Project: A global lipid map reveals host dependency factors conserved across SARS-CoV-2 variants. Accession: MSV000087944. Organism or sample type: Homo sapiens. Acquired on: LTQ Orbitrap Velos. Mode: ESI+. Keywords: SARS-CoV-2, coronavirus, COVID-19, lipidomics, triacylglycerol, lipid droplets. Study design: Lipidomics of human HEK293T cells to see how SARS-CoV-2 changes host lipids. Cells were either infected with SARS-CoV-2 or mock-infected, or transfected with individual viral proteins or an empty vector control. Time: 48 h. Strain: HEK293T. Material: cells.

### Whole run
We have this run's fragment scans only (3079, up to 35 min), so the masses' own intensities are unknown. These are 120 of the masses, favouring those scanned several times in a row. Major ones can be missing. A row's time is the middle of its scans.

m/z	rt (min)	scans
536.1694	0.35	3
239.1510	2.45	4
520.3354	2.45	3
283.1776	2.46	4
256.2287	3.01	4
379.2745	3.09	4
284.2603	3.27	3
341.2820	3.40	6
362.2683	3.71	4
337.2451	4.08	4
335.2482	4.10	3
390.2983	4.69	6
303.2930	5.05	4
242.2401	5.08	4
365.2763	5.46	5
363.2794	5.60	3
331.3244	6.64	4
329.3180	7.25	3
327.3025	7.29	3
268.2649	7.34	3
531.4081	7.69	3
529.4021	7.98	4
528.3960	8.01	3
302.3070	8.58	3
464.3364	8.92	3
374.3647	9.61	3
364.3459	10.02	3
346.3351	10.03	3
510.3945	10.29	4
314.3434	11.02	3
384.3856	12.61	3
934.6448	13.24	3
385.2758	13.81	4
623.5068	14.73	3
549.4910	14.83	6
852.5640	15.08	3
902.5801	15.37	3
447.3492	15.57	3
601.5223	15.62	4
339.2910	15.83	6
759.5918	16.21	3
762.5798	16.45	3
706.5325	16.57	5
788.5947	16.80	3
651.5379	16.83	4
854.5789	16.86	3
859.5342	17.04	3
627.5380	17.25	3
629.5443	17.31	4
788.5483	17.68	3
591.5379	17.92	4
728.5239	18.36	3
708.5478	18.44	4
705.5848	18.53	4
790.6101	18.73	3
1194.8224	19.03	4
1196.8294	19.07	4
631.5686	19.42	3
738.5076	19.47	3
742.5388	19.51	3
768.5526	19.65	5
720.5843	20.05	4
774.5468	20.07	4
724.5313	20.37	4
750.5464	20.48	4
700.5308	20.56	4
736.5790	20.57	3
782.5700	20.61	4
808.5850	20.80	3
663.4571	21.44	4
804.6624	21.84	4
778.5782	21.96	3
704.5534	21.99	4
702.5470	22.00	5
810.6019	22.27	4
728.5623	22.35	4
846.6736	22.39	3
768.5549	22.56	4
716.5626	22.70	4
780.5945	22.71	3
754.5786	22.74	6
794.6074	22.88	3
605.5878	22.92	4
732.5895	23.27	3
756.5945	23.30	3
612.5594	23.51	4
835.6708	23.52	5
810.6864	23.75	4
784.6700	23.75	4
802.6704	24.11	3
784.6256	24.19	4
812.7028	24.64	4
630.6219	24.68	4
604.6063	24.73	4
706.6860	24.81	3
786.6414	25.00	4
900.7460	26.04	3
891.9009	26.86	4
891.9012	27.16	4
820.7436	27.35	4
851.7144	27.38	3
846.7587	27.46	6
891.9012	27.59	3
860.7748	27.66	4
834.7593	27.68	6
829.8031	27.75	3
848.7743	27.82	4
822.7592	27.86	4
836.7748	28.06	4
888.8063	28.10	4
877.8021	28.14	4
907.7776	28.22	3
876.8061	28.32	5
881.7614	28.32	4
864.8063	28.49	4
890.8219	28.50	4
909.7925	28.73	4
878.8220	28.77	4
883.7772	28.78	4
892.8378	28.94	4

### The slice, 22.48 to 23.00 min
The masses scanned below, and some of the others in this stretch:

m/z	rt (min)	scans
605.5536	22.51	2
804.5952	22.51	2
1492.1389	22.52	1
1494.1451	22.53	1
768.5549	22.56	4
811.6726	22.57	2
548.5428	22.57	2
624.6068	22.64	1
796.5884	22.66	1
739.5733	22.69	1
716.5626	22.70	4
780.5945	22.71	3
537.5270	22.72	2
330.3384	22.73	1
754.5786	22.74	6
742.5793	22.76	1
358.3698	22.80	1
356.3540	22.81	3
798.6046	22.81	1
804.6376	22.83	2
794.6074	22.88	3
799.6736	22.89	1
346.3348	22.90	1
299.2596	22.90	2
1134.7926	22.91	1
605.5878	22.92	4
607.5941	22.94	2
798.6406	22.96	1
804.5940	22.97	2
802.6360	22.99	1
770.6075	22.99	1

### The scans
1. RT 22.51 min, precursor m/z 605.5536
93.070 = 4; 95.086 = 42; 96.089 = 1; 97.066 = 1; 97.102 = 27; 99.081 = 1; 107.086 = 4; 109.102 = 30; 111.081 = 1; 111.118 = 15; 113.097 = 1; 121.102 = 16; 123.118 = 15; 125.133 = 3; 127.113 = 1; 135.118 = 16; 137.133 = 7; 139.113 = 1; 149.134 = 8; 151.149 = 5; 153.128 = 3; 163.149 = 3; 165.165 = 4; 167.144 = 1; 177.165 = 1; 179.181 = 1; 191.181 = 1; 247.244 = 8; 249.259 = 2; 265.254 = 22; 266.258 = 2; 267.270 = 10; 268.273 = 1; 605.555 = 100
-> Ion formula C39H73O4+; adduct and structure open.
Peaks: 93.070 = C7H9+; 95.086 = C7H11+; 97.102 = C7H13+; 107.086 = C8H11+; 109.102 = C8H13+; 111.118 = C8H15+; 121.102 = C9H13+; 123.118 = C9H15+; 125.133 = C9H17+; 135.118 = C10H15+; 137.133 = C10H17+; 149.134 = C11H17+; 151.149 = C11H19+; 153.128 = C10H17O+; 163.149 = C12H19+; 165.165 = C12H21+; 247.244 = C18H31+; 249.259 = C18H33+; 265.254 = C18H33O+; 267.270 = C18H35O+; 605.555 = C39H73O4+ (precursor)

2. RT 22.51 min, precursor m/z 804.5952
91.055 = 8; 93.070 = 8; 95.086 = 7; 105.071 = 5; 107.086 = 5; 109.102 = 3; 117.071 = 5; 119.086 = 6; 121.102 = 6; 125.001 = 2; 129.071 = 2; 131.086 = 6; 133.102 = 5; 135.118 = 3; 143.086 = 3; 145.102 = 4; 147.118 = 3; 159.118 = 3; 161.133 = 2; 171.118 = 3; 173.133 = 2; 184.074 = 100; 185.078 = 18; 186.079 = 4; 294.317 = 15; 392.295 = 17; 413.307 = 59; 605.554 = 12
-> Ion formula C47H83NO7P+; adduct and structure open.
Peaks: 91.055 = C7H7+; 93.070 = C7H9+; 95.086 = C7H11+; 105.071 = C8H9+; 107.086 = C8H11+; 117.071 = C9H9+; 119.086 = C9H11+; 121.102 = C9H13+; 131.086 = C10H11+; 133.102 = C10H13+; 184.074 = C5H15NO4P+; 294.317 = C20H40N+; 392.295 = C20H43NO4P+; 413.307 = C27H41O3+; 605.554 = C39H73O4+ (loss of C8H10NO3P)

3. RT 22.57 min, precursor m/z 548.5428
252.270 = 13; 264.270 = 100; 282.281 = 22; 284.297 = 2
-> Fragments are those of a ceramide. Mass fits Cer 18:1;O2/18:0, C36H71NO3, as [M+H-H2O]+.
Peaks: 252.270 = C17H34N+; 264.270 = C18H34N+; 282.281 = C18H36NO+

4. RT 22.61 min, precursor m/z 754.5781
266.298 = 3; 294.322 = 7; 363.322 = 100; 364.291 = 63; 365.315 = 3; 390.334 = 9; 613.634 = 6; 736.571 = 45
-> Ion formula C43H81NO7P+; adduct and structure open. A better scan would help confirm this.

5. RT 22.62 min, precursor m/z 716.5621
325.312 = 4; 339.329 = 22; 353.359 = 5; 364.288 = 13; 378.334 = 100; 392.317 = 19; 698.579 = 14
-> Best ion formula, uncertain: C40H79NO7P+. A better scan would help confirm this.

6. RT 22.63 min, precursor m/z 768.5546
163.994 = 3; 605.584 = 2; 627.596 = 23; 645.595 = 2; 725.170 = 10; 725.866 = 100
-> Ion formula C41H80NNaO8P+; adduct and structure open. A better scan would help confirm this. Some main peaks are unassigned, so the spectrum may be mixed.

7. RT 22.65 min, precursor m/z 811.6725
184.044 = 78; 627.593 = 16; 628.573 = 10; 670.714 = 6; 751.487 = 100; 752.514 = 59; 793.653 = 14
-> Best ion formula, uncertain: C47H92N2O6P+. A better scan would help confirm this. Some main peaks are unassigned, so the spectrum may be mixed.

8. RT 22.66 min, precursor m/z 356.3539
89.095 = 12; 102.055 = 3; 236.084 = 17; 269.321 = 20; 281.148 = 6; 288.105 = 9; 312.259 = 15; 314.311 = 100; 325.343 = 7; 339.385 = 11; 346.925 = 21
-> Ion formula C22H46NO2+; adduct and structure open.

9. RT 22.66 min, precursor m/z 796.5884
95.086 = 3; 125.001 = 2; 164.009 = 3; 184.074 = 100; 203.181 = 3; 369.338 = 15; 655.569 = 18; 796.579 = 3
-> Ion formula C45H83NO8P+; adduct and structure open. Likely class: Glycerophospholipids.
Peaks: 184.074 = C5H15NO4P+; 369.338 = C23H45O3+; 655.569 = C43H75O4+ (loss of C2H8NO4P)

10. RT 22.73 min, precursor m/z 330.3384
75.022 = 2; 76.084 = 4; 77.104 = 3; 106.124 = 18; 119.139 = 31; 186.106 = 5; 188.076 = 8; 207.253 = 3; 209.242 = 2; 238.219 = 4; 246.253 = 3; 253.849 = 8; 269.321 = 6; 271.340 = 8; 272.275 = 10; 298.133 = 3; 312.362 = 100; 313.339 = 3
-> Best ion formula, uncertain: C20H44NO2+. Some main peaks are unassigned, so the spectrum may be mixed.

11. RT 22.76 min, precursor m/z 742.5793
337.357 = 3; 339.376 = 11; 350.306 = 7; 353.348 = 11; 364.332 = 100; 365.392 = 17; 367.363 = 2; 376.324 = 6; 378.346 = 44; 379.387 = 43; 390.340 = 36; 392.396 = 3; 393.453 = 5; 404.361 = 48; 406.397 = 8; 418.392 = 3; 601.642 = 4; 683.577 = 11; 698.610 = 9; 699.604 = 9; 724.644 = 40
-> Best ion formula, uncertain: C42H81NO7P+. A better scan would help confirm this.

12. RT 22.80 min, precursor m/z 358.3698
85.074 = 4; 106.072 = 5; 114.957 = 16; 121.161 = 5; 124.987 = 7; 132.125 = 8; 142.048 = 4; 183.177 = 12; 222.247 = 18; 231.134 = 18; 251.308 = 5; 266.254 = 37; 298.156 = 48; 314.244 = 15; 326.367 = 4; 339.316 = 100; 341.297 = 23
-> Best ion formula, uncertain: C22H48NO2+.

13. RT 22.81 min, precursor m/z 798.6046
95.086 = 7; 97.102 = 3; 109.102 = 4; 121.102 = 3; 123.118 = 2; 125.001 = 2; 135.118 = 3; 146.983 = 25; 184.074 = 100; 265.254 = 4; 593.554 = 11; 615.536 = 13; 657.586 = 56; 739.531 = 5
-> Ion formula C45H85NO8P+; adduct and structure open. Likely class: Glycerophospholipids.
Peaks: 95.086 = C7H11+; 109.102 = C8H13+; 184.074 = C5H15NO4P+; 265.254 = C18H33O+; 593.554 = C38H73O4+; 657.586 = C43H77O4+ (loss of C2H8NO4P); 739.531 = C42H76O8P+ (loss of C3H9N)

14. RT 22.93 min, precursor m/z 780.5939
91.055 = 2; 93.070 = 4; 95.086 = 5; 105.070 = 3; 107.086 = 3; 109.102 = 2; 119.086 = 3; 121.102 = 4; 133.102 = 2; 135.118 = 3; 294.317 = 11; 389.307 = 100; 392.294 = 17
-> Ion formula C45H83NO7P+; adduct and structure open. Likely class: Glycerophospholipids.
Peaks: 95.086 = C7H11+; 294.317 = C20H40N+; 389.307 = C25H41O3+; 392.294 = C20H43NO4P+

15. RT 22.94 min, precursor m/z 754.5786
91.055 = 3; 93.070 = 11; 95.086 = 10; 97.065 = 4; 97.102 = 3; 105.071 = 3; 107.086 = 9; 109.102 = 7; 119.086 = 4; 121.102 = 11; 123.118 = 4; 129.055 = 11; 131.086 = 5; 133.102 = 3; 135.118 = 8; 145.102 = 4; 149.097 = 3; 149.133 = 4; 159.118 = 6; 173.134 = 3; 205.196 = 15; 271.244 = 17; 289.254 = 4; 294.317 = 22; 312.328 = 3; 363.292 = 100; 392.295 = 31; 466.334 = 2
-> Ion formula C43H81NO7P+; adduct and structure open. Likely class: Glycerophospholipids.
Peaks: 93.070 = C7H9+; 95.086 = C7H11+; 97.065 = C6H9O+; 107.086 = C8H11+; 109.102 = C8H13+; 119.086 = C9H11+; 121.102 = C9H13+; 129.055 = C6H9O3+; 131.086 = C10H11+; 135.118 = C10H15+; 145.102 = C11H13+; 159.118 = C12H15+; 205.196 = C15H25+; 271.244 = C20H31+; 294.317 = C20H40N+; 363.292 = C23H39O3+; 392.295 = C20H43NO4P+

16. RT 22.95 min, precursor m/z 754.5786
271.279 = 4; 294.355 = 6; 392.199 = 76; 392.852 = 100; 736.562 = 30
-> Ion formula C43H81NO7P+; adduct and structure open. A better scan would help confirm this.

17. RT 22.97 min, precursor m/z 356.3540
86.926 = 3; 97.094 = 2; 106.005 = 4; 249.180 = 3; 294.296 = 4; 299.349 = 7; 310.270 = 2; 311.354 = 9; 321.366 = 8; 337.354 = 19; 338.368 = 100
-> Ion formula C22H46NO2+; adduct and structure open. Some main peaks are unassigned, so the spectrum may be mixed.

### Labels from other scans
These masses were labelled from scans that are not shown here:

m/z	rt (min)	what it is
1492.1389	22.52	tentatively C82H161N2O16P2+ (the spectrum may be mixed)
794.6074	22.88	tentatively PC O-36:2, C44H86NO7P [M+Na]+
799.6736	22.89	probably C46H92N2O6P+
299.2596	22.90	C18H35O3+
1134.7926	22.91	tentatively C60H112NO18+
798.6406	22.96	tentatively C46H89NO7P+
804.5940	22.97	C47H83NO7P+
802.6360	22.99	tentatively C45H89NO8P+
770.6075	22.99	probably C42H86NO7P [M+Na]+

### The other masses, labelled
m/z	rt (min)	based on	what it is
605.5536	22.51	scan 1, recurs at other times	C39H73O4+ (perhaps background, or a peak's tail)
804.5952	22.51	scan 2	C47H83NO7P+
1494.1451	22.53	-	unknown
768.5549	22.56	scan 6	probably C41H80NNaO8P+ (the spectrum may be mixed)
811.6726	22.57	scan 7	tentatively C47H92N2O6P+ (the spectrum may be mixed)
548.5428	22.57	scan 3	Cer 18:1;O2/18:0, C36H71NO3 [M+H-H2O]+
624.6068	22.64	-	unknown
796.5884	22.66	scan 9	C45H83NO8P+
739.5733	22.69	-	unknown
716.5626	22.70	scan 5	tentatively C40H79NO7P+
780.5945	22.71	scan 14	C45H83NO7P+
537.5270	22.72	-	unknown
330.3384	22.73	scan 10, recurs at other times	tentatively C20H44NO2+ (the spectrum may be mixed) (perhaps background, or a peak's tail)
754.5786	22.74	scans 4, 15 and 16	probably C43H81NO7P+
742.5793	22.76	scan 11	tentatively C42H81NO7P+
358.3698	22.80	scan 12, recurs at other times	tentatively C22H48NO2+ (perhaps background, or a peak's tail)
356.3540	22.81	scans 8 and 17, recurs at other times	probably C22H46NO2+ (perhaps background, or a peak's tail)
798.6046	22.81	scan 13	C45H85NO8P+
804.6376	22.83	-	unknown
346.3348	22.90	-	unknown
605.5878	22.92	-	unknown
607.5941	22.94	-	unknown